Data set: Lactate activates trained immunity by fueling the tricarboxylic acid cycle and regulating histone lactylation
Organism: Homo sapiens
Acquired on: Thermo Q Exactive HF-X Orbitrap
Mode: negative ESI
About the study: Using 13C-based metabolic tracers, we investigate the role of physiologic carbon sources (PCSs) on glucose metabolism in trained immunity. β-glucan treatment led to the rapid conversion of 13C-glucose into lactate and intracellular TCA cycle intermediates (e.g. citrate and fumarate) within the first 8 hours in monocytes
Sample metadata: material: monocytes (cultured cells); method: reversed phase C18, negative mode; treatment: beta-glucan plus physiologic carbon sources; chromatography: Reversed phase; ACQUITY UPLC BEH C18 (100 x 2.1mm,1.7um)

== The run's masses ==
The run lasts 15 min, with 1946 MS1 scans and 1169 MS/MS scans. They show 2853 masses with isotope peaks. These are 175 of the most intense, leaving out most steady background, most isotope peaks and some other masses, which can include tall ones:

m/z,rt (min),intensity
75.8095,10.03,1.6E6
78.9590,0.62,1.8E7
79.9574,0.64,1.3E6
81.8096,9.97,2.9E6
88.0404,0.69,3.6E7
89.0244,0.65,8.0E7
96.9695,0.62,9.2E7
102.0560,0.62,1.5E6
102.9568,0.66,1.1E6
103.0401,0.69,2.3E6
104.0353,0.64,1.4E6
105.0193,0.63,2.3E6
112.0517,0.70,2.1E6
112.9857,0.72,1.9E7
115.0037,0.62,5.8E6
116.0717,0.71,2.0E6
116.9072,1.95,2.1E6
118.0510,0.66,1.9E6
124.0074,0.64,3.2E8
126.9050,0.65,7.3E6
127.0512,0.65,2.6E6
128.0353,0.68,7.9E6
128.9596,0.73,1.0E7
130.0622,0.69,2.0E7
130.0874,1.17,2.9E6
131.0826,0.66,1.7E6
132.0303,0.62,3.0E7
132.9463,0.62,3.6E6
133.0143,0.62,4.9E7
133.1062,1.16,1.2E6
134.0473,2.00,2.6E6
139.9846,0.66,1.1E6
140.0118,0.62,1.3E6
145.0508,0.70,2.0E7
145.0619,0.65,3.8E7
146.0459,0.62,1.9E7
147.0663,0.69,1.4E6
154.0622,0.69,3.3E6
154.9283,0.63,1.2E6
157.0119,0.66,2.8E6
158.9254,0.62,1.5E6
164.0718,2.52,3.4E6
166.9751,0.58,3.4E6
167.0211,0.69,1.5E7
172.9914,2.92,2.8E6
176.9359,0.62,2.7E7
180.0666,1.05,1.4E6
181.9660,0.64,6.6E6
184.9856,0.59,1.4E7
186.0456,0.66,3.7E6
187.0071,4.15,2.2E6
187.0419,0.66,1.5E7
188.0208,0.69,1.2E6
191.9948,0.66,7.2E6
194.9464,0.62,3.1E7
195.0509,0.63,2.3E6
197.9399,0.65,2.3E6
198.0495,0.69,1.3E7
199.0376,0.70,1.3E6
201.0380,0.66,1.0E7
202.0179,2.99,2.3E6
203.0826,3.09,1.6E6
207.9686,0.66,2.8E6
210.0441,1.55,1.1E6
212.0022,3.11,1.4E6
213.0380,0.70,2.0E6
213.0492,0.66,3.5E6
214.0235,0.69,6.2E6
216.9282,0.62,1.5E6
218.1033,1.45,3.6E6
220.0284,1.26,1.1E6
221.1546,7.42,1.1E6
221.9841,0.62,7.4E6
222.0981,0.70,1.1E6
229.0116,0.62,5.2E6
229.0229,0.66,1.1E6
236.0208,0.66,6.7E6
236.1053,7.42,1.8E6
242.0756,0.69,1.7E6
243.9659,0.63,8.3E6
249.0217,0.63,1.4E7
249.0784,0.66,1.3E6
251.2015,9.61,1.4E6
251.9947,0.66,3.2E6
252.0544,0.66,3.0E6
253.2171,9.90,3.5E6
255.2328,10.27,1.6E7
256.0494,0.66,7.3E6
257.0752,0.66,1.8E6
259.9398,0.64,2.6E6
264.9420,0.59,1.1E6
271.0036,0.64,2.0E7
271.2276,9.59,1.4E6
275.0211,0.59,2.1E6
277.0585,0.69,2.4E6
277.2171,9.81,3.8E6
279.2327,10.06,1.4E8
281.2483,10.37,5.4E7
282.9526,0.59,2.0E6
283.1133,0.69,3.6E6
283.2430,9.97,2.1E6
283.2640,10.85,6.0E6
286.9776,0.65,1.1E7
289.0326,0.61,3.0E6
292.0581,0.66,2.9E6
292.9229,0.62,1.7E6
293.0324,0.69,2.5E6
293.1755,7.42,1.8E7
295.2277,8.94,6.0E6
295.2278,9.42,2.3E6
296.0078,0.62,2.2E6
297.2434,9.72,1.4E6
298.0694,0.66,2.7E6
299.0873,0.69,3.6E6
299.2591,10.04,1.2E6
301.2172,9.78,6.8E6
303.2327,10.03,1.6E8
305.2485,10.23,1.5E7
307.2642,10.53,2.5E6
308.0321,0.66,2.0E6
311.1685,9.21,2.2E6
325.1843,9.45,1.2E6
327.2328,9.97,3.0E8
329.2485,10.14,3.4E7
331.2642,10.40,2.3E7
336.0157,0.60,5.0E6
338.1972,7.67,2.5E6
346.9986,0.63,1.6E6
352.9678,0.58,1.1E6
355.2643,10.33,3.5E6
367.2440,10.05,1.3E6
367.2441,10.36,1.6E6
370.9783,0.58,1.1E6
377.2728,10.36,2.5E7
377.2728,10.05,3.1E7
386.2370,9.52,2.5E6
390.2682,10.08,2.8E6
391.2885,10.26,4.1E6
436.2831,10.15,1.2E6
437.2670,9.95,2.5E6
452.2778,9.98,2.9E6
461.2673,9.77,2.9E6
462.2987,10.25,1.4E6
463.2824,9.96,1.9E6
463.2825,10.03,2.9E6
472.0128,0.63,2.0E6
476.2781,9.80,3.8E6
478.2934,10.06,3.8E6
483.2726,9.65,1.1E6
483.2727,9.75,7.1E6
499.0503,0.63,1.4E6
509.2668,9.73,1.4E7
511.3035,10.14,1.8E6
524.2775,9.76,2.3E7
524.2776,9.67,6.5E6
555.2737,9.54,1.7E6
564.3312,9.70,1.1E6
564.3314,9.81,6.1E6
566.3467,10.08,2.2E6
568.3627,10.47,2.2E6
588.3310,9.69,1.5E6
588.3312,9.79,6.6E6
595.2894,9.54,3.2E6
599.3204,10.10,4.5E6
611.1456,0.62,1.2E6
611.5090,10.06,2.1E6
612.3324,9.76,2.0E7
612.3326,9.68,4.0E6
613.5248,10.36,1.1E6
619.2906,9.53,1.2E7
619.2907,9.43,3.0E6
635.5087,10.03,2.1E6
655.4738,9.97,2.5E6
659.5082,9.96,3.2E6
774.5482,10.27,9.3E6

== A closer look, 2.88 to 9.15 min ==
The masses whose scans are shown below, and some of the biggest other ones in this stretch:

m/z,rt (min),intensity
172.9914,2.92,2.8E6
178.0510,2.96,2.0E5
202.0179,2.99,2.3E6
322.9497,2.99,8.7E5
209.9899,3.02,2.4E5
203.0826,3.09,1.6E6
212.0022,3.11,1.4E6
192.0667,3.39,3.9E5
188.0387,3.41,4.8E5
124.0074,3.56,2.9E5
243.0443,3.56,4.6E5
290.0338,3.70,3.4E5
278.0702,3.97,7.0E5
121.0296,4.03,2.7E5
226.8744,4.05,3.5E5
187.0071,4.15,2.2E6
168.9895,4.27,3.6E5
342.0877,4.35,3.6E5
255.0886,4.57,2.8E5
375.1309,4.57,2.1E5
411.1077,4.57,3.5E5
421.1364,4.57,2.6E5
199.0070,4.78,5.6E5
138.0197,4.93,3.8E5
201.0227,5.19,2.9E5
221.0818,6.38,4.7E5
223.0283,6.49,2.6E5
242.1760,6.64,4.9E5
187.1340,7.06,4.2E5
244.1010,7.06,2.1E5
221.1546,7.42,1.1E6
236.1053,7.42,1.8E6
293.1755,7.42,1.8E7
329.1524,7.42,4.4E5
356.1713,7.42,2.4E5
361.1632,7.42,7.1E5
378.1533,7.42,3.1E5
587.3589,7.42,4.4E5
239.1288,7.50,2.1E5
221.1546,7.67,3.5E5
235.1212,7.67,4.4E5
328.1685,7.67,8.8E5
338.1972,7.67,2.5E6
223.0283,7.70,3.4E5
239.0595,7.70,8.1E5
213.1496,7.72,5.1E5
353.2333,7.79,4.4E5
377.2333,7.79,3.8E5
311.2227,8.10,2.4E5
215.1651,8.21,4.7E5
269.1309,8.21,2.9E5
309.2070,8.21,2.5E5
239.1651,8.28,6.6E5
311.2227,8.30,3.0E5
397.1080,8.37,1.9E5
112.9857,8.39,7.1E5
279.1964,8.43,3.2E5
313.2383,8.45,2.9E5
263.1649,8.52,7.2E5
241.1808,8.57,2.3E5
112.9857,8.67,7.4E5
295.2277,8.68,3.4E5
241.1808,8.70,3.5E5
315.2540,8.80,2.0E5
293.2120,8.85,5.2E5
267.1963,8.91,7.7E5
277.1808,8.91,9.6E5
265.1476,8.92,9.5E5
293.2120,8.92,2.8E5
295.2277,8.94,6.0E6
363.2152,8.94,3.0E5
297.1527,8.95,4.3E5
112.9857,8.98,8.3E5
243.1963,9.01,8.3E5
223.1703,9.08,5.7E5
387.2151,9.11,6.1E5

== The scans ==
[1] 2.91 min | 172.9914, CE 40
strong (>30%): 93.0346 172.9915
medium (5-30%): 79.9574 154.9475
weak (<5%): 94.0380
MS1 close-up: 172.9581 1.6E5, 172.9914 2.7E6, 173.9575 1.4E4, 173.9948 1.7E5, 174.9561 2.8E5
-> C6H6O4S, seen as [M-H]-; assigned to Phenylsulfate, O=S(=O)(O)Oc1ccccc1. Confidence 0.91.
Candidates for C6H6O4S [M-H]-, with the chance of each: Phenylsulfate, O=S(=O)(O)Oc1ccccc1, p=91%; something else, p=9%
Peak assignments: 93.0346 = C6H5O- (*Oc1ccccc1); 172.9915 = C6H5O4S- precursor

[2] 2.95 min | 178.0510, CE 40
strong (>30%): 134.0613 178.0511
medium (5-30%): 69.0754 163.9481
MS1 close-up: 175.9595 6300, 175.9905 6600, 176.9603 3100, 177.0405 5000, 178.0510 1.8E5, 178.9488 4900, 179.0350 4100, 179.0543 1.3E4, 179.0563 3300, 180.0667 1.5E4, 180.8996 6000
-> C9H8NO3-; most likely C9H9NO3 as [M-H]-. No structure assigned. Confidence 0.92.
Candidates for C9H9NO3 [M-H]-, with the chance of each: 4-Acetamidobenzoic acid, CC(=O)Nc1ccc(C(=O)O)cc1, p=34%; Hippuric acid, O=C(O)CNC(=O)c1ccccc1, p=5%; something else, p=61%
Peak assignments: 134.0613 = C8H8NO- (CO2 lost); 178.0511 = C9H8NO3- precursor

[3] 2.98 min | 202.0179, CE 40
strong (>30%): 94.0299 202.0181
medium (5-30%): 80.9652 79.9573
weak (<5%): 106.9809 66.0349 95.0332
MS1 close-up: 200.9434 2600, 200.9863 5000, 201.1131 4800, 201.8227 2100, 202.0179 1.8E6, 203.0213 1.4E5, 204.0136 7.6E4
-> C7H8NO4S-; most likely C7H9NO4S as [M-H]-. No structure assigned. Confidence 0.99.
Peak assignments: 80.9652 = HO3S-; 94.0299 = C5H4NO-; 106.9809 = C2H3O3S- (C5H5NO lost); 202.0181 = C7H8NO4S- precursor

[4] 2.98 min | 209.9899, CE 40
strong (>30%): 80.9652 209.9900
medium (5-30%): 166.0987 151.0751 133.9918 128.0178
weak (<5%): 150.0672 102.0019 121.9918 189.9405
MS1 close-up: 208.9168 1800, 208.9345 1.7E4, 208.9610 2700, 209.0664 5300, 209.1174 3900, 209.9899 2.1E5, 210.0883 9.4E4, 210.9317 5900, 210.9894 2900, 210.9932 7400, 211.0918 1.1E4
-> C5H8NO4S2-; most likely C5H9NO4S2 as [M-H]-. No structure assigned. Confidence 0.95.
Peak assignments: 80.9652 = HO3S-; 128.0178 = C5H6NOS- (H2O3S lost); 133.9918 = C3H4NO3S- (C2H4OS lost); 209.9900 = C5H8NO4S2- precursor

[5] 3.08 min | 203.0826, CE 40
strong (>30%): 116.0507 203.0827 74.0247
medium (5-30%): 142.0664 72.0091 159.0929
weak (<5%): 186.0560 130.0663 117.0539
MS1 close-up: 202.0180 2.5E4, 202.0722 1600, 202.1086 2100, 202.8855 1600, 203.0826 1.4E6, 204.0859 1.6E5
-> Putatively Tryptophan (C11H12N2O2, [M-H]-): NC(Cc1c[nH]c2ccccc12)C(=O)O A positional isomer or stereoisomer could give the same spectrum. (Organoheterocyclic compounds > Indoles and derivatives).
Peak assignments: 72.0091 = C2H2NO2-; 74.0247 = C2H4NO2- glycinate; 116.0507 = C8H6N- (*c1c[nH]c2ccccc12); 130.0663 = C9H8N- (*Cc1c[nH]c2ccccc12); 142.0664 = C10H8N- (CH3NO2 lost); 159.0929 = C10H11N2- (CO2 lost); 186.0560 = C11H8NO2- (NH3 lost); 203.0827 = C11H11N2O2- precursor

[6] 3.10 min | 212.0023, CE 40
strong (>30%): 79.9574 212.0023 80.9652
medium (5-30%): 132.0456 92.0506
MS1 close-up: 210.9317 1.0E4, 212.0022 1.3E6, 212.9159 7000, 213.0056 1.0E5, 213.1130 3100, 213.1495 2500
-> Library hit: Indoxyl sulfate; C8H7NO4S; [M-H]-; O=S(=O)(O)Oc1c[nH]c2ccccc12. (Organic acids and derivatives / Organic sulfuric acids and derivatives).
Peak assignments: 80.9652 = HO3S-; 92.0506 = C6H6N-; 132.0456 = C8H6NO- (*Oc1c[nH]c2ccccc12); 212.0023 = C8H6NO4S- precursor

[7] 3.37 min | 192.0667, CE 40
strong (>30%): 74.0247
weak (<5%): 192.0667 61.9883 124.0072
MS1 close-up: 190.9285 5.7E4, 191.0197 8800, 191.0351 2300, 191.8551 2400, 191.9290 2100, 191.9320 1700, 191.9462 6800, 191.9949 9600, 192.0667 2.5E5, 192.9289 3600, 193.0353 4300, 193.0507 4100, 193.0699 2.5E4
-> Composition C10H10NO3-; not identified further. Confidence 0.93.
Peak assignments: 74.0247 = C2H4NO2-; 192.0667 = C10H10NO3- precursor

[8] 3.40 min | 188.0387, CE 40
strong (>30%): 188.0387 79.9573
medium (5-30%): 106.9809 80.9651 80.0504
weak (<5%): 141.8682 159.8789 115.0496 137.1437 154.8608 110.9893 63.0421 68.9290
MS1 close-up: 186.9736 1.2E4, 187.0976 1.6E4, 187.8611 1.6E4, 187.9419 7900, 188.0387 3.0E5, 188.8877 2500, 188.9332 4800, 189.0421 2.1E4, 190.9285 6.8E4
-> C7H10NO3S-; most likely C7H11NO3S as [M-H]-. No structure assigned. Confidence 0.99.
Candidates for C7H11NO3S [M-H]-, with the chance of each: O=S(=O)(O)CCN1C=CC=CC1, p=23%; something else, p=77%
Peak assignments: 80.0504 = C5H6N-; 80.9651 = HO3S-; 106.9809 = C2H3O3S- (C5H7N lost); 188.0387 = C7H10NO3S- precursor

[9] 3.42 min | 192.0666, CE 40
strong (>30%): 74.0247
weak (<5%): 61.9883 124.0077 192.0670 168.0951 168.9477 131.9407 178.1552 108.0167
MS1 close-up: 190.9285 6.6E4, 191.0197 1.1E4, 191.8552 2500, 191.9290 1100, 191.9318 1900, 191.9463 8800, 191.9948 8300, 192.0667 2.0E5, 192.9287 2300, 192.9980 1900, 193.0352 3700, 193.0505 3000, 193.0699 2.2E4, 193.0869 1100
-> Composition C10H10NO3-; not identified further. Confidence 0.93.
Peak assignments: 74.0247 = C2H4NO2-; 192.0670 = C10H10NO3- precursor

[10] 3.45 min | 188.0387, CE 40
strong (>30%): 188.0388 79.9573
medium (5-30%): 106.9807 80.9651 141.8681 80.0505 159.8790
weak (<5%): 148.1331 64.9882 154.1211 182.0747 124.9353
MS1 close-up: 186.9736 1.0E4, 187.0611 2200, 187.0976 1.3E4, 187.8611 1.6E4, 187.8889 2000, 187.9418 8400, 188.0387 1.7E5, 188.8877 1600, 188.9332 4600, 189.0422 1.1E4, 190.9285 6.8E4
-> C7H10NO3S-; most likely C7H11NO3S as [M-H]-. No structure assigned. Confidence 0.96.
Candidates for C7H11NO3S [M-H]-, with the chance of each: O=S(=O)(O)CCN1C=CC=CC1, p=23%; something else, p=77%
Peak assignments: 80.0505 = C5H6N-; 80.9651 = HO3S-; 106.9807 = C2H3O3S- (C5H7N lost); 188.0388 = C7H10NO3S- precursor

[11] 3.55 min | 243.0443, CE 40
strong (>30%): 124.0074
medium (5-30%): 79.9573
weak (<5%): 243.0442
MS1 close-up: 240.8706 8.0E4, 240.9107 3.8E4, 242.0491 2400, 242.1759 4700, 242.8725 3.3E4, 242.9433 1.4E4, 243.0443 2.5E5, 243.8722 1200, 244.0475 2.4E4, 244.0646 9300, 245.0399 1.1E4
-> Ion formula probably C9H11N2O4S-. Confidence 0.62.
Peak assignments: 124.0074 = C2H6NO3S-; 243.0442 = C9H11N2O4S- precursor

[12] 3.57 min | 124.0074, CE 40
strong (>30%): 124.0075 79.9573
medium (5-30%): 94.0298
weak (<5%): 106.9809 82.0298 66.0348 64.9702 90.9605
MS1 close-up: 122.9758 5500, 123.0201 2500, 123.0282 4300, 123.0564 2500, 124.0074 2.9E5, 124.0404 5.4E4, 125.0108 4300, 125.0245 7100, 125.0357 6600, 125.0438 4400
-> [M-H]- of C2H7NO3S: Taurine, NCCS(=O)(=O)O, or an isomer much like it. Confidence 0.94. Class: Organic sulfonic acids and derivatives.
Candidates for C2H7NO3S [M-H]-, with the chance of each: Taurine, NCCS(=O)(=O)O, p=48%; something else, p=52%
Peak assignments: 106.9809 = C2H3O3S- (NH3 lost); 124.0075 = C2H6NO3S- precursor

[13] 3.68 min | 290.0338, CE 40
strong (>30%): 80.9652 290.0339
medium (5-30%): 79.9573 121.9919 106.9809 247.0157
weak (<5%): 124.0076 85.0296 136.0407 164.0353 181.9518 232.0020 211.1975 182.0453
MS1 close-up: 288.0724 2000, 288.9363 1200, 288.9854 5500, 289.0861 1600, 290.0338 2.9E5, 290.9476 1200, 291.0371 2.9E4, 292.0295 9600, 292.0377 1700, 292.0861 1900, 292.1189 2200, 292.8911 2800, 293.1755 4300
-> C10H12NO7S-; most likely C10H13NO7S as [M-H]-. No structure assigned. Confidence 0.96.
Peak assignments: 80.9652 = HO3S-; 85.0296 = C4H5O2-; 106.9809 = C2H3O3S-; 121.9919 = C2H4NO3S-; 124.0076 = C2H6NO3S-; 290.0339 = C10H12NO7S- precursor

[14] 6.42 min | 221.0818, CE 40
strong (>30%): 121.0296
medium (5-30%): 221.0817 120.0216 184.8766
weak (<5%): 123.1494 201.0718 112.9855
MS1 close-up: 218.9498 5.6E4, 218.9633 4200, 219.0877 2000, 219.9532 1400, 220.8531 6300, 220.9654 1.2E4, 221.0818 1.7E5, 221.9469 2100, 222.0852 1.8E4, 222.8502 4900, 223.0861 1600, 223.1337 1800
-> C12H13O4-; most likely C12H14O4 as [M-H]-. No structure assigned. Confidence 1.00. Class: Benzene and substituted derivatives.
Peak assignments: 121.0296 = C7H5O2-; 221.0817 = C12H13O4- precursor

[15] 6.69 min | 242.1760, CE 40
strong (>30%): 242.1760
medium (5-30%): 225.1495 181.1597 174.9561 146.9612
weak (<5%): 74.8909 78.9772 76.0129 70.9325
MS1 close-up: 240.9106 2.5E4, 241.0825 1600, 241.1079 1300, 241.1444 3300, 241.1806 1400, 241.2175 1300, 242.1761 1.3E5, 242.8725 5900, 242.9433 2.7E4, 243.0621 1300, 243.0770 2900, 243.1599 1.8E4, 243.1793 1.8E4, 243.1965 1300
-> C13H24NO3-; most likely C13H25NO3 as [M-H]-. No structure assigned. Confidence 0.92. Class: Fatty Acyls.
Candidates for C13H25NO3 [M-H]-, with the chance of each: 13-amino-13-oxotridecanoic acid, NC(=O)CCCCCCCCCCCC(=O)O (in silico), p=18%; something else, p=82%
Peak assignments: 181.1597 = C12H21O- (CH3NO2 lost); 225.1495 = C13H21O3- (NH3 lost); 242.1760 = C13H24NO3- precursor

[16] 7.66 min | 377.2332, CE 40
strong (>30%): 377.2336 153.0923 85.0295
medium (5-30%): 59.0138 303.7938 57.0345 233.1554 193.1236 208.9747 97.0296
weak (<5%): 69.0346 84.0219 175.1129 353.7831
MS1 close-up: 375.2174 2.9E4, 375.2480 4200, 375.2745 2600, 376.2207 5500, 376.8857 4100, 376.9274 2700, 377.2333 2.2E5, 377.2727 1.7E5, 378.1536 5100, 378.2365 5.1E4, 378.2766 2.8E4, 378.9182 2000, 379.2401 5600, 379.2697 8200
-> Composition C22H33O5-; not identified further. Confidence 0.91.
Peak assignments: 57.0345 = C3H5O-; 59.0138 = C2H3O2-; 69.0346 = C4H5O-; 85.0295 = C4H5O2-; 97.0296 = C5H5O2-; 153.0923 = C9H13O2-; 175.1129 = C12H15O-; 193.1236 = C12H17O2-; 233.1554 = C15H21O2-; 377.2336 = C22H33O5- precursor

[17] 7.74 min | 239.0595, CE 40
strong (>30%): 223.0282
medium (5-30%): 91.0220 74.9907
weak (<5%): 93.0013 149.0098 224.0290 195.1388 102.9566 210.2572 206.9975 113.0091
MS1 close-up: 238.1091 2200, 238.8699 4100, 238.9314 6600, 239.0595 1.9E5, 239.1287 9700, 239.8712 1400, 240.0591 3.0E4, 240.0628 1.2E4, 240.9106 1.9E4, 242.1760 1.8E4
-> Formula C8H16O6S ([M-H]-), rings plus double bonds: 1. No structure assigned.
Peak assignments: 74.9907 = C2H3OS-; 91.0220 = C3H7OS-; 93.0013 = C2H5O2S-; 149.0098 = C4H5O6- (C4H10S lost); 223.0282 = C7H11O6S- (CH4 lost)

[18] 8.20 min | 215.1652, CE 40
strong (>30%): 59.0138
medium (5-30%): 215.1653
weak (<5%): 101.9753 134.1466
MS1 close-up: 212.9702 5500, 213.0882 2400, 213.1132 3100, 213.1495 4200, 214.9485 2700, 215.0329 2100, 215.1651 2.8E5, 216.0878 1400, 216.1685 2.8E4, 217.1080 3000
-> [M-H]- of C12H24O3; a weak lead is 3-hydroxylauric acid, CCCCCCCCCC(O)CC(=O)O or something close to it. Confidence 0.52.
Candidates for C12H24O3 [M-H]-, with the chance of each: 3-hydroxylauric acid, CCCCCCCCCC(O)CC(=O)O, p=48%; something else, p=52%
Peak assignments: 59.0138 = C2H3O2-; 215.1653 = C12H23O3- precursor

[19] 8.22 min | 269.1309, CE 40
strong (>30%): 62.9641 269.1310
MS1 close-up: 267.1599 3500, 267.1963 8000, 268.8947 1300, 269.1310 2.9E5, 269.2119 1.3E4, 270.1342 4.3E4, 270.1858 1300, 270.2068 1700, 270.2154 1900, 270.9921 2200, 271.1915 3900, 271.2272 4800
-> Ion formula probably C14H22O3P-. Confidence 0.60.

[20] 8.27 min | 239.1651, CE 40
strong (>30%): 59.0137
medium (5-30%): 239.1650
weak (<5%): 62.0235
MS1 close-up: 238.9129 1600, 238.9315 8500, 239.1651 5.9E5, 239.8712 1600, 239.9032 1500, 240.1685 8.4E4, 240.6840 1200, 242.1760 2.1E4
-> C14H23O3-; most likely C14H24O3 as [M-H]-. No structure assigned. Confidence 0.71.
Peak assignments: 59.0137 = C2H3O2-; 239.1650 = C14H23O3- precursor

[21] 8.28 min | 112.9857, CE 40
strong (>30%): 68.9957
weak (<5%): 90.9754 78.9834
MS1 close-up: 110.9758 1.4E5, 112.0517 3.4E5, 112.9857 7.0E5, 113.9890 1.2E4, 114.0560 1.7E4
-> [M-H]- of C2HF3O2; best candidate, uncertain: Trifluoroacetic acid, O=C(O)C(F)(F)F. Confidence 0.60. Class: Carboxylic acids and derivatives.
Candidates for C2HF3O2 [M-H]-, with the chance of each: Trifluoroacetic acid, O=C(O)C(F)(F)F, p=60%; 2,2-difluoro-2-hydroxyacetyl fluoride, O=C(F)C(O)(F)F, p=11%; difluoromethyl carbonofluoridate, O=C(F)OC(F)F, p=5%; something else, p=24%
Peak assignments: 68.9957 = CF3- (CO2 lost)

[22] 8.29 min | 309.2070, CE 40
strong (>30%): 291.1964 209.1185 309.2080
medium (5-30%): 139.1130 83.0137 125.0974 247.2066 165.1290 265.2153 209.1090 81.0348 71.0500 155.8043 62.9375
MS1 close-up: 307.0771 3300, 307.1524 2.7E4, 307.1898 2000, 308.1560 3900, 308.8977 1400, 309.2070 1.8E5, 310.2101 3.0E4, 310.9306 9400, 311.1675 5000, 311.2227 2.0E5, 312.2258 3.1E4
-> C18H29O4-; most likely C18H30O4 as [M-H]-. No structure assigned. Confidence 0.95. Class: Fatty Acyls.
Peak assignments: 71.0500 = C4H7O-; 81.0348 = C5H5O-; 83.0137 = C4H3O2-; 125.0974 = C8H13O-; 139.1130 = C9H15O-; 165.1290 = C11H17O-; 209.1185 = C12H17O3-; 247.2066 = C17H27O- (CH2O3 lost); 291.1964 = C18H27O3- (H2O lost); 309.2080 = C18H29O4- precursor

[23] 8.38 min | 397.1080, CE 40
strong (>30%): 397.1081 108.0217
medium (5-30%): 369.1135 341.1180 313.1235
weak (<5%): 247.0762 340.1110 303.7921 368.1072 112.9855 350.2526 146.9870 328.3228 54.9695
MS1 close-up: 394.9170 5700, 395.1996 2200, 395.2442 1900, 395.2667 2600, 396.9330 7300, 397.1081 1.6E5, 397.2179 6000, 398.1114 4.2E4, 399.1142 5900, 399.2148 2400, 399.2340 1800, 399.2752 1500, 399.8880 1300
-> C25H17O5-; most likely C25H18O5 as [M-H]-. No structure assigned. Confidence 0.78.
Candidates for C25H18O5 [M-H]-, with the chance of each: bis[4-(4-hydroxyphenoxy)phenyl]methanone, O=C(c1ccc(Oc2ccc(O)cc2)cc1)c1ccc(Oc2ccc(O)cc2)cc1, p=25%; something else, p=75%
Peak assignments: 108.0217 = C6H4O2-•; 247.0762 = C17H11O2-; 313.1235 = C22H17O2- (C3O3 lost); 341.1180 = C23H17O3- (C2O2 lost); 369.1135 = C24H17O4- (CO lost); 397.1081 = C25H17O5- precursor

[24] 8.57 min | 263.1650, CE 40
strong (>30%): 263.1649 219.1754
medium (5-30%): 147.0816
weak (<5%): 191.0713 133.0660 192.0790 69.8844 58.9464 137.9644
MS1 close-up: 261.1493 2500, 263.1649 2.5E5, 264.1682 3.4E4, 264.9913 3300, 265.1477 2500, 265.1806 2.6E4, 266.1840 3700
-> C16H23O3-; most likely C16H24O3 as [M-H]-. No structure assigned. Confidence 0.98. Class: Benzene and substituted derivatives.
Candidates for C16H24O3 [M-H]-, with the chance of each: Cc1cc(C(C)(C)CC(C)(C)C)cc(C(=O)O)c1O, p=13%; something else, p=87%
Peak assignments: 133.0660 = C9H9O-; 147.0816 = C10H11O-; 191.0713 = C11H11O3- (C5H12 lost); 219.1754 = C15H23O- (CO2 lost); 263.1649 = C16H23O3- precursor

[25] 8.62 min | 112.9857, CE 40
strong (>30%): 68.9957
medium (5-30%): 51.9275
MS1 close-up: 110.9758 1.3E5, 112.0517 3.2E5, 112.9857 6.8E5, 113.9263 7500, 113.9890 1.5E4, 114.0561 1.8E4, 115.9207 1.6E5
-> C2F3O2-; most likely C2HF3O2 as [M-H]-. No structure assigned. Confidence 0.91. Class: Carboxylic acids and derivatives.
Candidates for C2HF3O2 [M-H]-, with the chance of each: Trifluoroacetic acid, O=C(O)C(F)(F)F, p=50%; 2,2-difluoro-2-hydroxyacetyl fluoride, O=C(F)C(O)(F)F, p=6%; something else, p=44%
Peak assignments: 68.9957 = CF3- (CO2 lost)

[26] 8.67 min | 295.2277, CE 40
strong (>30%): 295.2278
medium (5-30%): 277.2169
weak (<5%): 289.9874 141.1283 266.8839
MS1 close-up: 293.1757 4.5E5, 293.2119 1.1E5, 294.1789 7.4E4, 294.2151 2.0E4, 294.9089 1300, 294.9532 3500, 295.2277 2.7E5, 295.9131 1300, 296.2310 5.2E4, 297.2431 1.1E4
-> C18H31O3-; most likely C18H32O3 as [M-H]-. No structure assigned. Confidence 0.98. Class: Fatty Acyls.
Peak assignments: 141.1283 = C9H17O-; 277.2169 = C18H29O2- (H2O lost); 295.2278 = C18H31O3- precursor

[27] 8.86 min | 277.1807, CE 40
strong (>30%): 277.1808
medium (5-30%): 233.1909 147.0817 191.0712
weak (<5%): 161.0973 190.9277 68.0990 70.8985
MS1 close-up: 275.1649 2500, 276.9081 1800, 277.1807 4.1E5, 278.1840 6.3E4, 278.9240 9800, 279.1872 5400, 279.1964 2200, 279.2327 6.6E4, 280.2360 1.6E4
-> C17H25O3-; most likely C17H26O3 as [M-H]-. No structure assigned. Confidence 1.00. Class: Benzene and substituted derivatives.
Peak assignments: 147.0817 = C10H11O-; 161.0973 = C11H13O-; 191.0712 = C11H11O3- (C6H14 lost); 233.1909 = C16H25O- (CO2 lost); 277.1808 = C17H25O3- precursor

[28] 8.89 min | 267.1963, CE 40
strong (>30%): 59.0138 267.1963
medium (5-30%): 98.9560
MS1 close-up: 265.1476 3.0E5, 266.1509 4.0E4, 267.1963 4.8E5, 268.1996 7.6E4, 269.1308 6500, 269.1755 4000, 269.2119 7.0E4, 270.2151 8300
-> Tentatively the lipid FA 16:2;O (C16H28O3, [M-H]-). Confidence 0.60.
Peak assignments: 59.0138 = C2H3O2-; 267.1963 = C16H27O3- precursor

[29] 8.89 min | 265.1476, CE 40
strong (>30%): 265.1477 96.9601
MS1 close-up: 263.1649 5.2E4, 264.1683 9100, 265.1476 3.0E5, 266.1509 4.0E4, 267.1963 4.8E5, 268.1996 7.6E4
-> Likely Dodecyl sulfate, CCCCCCCCCCCCOS(=O)(=O)O or a close isomer (C12H26O4S, [M-H]-). Confidence 0.80. Class: Organic sulfuric acids and derivatives.
Peak assignments: 96.9601 = HO4S-; 265.1477 = C12H25O4S- precursor

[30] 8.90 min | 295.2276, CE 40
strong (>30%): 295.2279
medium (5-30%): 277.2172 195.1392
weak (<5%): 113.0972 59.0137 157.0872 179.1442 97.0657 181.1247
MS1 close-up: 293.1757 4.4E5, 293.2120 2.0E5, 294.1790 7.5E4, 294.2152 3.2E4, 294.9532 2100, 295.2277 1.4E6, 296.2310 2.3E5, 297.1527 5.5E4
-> Composition C18H31O3-; not identified further. Confidence 1.00. Class: Fatty Acyls.
Peak assignments: 59.0137 = C2H3O2-; 113.0972 = C7H13O-; 157.0872 = C8H13O3-; 195.1392 = C12H19O2-; 277.2172 = C18H29O2- (H2O lost); 295.2279 = C18H31O3- precursor

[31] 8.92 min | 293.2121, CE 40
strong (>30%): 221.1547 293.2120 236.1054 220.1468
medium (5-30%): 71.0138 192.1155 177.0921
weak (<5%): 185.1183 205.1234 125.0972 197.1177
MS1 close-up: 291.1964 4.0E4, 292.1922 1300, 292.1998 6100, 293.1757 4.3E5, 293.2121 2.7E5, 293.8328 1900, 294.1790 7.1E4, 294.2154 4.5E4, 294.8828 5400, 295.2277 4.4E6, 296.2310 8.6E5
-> C18H29O3-; most likely C18H30O3 as [M-H]-. No structure assigned. Confidence 0.95.
Peak assignments: 71.0138 = C3H3O2-; 177.0921 = C11H13O2-; 185.1183 = C10H17O3-; 220.1468 = C14H20O2-•; 221.1547 = C14H21O2- (C4H8O lost); 293.2120 = C18H29O3- precursor

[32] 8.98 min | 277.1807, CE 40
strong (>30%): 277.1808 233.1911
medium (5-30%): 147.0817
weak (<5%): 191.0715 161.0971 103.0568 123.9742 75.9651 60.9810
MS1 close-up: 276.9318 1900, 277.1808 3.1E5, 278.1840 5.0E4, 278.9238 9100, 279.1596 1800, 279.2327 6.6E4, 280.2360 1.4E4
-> C17H25O3-; most likely C17H26O3 as [M-H]-. No structure assigned. Confidence 1.00. Class: Benzene and substituted derivatives.
Peak assignments: 147.0817 = C10H11O-; 161.0971 = C11H13O-; 191.0715 = C11H11O3- (C6H14 lost); 233.1911 = C16H25O- (CO2 lost); 277.1808 = C17H25O3- precursor

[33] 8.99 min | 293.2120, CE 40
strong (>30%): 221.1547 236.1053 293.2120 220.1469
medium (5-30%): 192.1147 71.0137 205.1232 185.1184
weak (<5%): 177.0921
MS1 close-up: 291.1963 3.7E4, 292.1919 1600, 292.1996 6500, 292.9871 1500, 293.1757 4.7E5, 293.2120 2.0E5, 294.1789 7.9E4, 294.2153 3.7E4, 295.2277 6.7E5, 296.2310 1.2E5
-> C18H29O3-; most likely C18H30O3 as [M-H]-. No structure assigned. Confidence 0.96.
Peak assignments: 71.0137 = C3H3O2-; 177.0921 = C11H13O2-; 185.1184 = C10H17O3-; 205.1232 = C13H17O2- (C5H12O lost); 220.1469 = C14H20O2-•; 221.1547 = C14H21O2- (C4H8O lost); 293.2120 = C18H29O3- precursor

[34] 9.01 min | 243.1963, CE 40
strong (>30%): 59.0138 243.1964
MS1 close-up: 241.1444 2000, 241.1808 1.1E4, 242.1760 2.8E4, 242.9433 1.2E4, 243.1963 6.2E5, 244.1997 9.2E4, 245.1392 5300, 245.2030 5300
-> [M-H]- of C14H28O3; a weak lead is hydroxytetradecanoate, CCCCCCCCCCCC(O)CC(=O)O or something close to it. Confidence 0.67. Class: Fatty Acyls.
Peak assignments: 59.0138 = C2H3O2-; 243.1964 = C14H27O3- precursor

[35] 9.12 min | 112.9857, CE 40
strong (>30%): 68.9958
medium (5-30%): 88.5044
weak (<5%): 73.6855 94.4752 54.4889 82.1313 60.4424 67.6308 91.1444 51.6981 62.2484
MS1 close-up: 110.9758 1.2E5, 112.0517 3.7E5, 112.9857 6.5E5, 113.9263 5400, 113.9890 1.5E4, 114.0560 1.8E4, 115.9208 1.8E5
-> Likely Trifluoroacetic acid, O=C(O)C(F)(F)F (C2HF3O2, [M-H]-). Confidence 0.76. Class: Carboxylic acids and derivatives. A better scan would help confirm this.
Candidates for C2HF3O2 [M-H]-, with the chance of each: Trifluoroacetic acid, O=C(O)C(F)(F)F, p=76%; something else, p=24%
Peak assignments: 68.9958 = CF3- (CO2 lost)

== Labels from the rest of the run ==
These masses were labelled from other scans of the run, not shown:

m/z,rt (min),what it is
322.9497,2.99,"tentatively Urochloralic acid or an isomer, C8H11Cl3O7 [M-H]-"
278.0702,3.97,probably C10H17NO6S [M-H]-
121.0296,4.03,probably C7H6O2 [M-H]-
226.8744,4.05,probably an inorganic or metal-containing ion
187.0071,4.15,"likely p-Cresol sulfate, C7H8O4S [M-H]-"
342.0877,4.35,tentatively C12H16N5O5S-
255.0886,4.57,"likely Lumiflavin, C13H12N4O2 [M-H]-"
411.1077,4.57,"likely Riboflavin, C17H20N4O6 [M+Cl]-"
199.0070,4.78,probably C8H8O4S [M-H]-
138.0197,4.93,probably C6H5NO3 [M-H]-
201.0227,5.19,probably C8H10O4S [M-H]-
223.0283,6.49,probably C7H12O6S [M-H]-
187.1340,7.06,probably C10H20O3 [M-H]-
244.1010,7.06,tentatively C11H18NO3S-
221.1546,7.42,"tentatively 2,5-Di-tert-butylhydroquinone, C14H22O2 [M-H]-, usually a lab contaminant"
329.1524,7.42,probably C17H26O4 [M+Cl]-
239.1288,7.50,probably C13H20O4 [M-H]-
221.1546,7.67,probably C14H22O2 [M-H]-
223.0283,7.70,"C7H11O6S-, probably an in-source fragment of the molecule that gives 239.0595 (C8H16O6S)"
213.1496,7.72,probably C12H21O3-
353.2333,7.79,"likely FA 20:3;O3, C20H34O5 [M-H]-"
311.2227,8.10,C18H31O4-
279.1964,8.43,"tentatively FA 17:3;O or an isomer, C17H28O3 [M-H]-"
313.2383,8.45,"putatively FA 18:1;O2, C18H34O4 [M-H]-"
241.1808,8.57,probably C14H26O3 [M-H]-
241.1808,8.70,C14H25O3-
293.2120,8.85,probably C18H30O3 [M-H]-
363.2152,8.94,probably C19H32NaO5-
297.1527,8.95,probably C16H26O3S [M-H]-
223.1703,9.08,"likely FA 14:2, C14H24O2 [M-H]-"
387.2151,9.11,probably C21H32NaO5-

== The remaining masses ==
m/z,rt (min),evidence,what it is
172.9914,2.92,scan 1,"Phenylsulfate, C6H6O4S [M-H]-"
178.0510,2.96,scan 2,probably C9H9NO3 [M-H]-
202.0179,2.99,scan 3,probably C7H9NO4S [M-H]-
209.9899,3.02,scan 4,probably C5H9NO4S2 [M-H]-
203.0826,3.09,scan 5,"putatively Tryptophan, C11H12N2O2 [M-H]-"
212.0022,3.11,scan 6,"putatively Indoxyl sulfate, C8H7NO4S [M-H]-"
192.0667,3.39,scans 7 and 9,C10H10NO3-
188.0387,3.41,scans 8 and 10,probably C7H11NO3S [M-H]-
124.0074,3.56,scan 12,"Taurine or an isomer, C2H7NO3S [M-H]-"
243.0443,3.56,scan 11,tentatively C9H11N2O4S-
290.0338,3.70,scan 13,probably C10H13NO7S [M-H]-
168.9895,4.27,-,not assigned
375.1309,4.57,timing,probably [M-H]- of the molecule that gives 411.1077 (likely Riboflavin)
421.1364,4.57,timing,probably [M+HCOO]- of the molecule that gives 411.1077 (likely Riboflavin)
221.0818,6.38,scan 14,probably C12H14O4 [M-H]-
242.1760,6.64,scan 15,probably C13H25NO3 [M-H]-
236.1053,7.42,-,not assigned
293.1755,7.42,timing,probably [M-H]- of the molecule that gives 329.1524 (C17H26O4)
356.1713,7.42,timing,probably [M+NO3]- of the molecule that gives 329.1524 (C17H26O4)
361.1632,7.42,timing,probably [M-H+HCOONa]- of the molecule that gives 329.1524 (C17H26O4)
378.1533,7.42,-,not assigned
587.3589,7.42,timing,probably [2M-H]- of the molecule that gives 329.1524 (C17H26O4)
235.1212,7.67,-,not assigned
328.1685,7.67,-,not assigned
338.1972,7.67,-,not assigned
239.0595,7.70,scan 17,probably C8H16O6S [M-H]-
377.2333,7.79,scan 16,C22H33O5-
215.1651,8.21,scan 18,"tentatively 3-hydroxylauric acid or an isomer, C12H24O3 [M-H]-"
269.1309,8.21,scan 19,tentatively C14H22O3P-
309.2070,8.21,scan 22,probably C18H30O4 [M-H]-
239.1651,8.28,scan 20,probably C14H24O3 [M-H]-
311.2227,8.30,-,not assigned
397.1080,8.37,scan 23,probably C25H18O5 [M-H]-
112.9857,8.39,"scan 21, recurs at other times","tentatively Trifluoroacetic acid, C2HF3O2 [M-H]-, usually a lab contaminant (perhaps background, or a peak's tail)"
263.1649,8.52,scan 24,probably C16H24O3 [M-H]-
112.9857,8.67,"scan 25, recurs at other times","probably C2HF3O2 [M-H]- (perhaps background, or a peak's tail)"
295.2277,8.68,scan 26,probably C18H32O3 [M-H]-
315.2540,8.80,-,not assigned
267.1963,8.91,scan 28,"tentatively FA 16:2;O, C16H28O3 [M-H]-"
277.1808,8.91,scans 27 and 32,probably C17H26O3 [M-H]-
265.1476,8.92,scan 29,"likely Dodecyl sulfate or an isomer, C12H26O4S [M-H]-, usually a lab contaminant"
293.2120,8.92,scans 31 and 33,probably C18H30O3 [M-H]-
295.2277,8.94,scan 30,C18H31O3-
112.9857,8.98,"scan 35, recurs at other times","likely Trifluoroacetic acid, C2HF3O2 [M-H]-, usually a lab contaminant (perhaps background, or a peak's tail)"
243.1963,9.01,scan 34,"tentatively hydroxytetradecanoate or an isomer, C14H28O3 [M-H]-"

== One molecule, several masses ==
- At 4.57 min, 3 masses probably come from one molecule, likely Riboflavin (C17H20N4O6): 411.1077 [M+Cl]-, 375.1309 [M-H]- and 421.1364 [M+HCOO]-.
- At 7.42 min, 5 masses probably come from one molecule, C17H26O4: 329.1524 [M+Cl]-, 293.1755 [M-H]-, 356.1713 [M+NO3]-, 361.1632 [M-H+HCOONa]- and 587.3589 [2M-H]-.
- At 7.70 min, 2 masses probably come from one molecule, C8H16O6S: 239.0595 [M-H]- and 223.0283 fragment.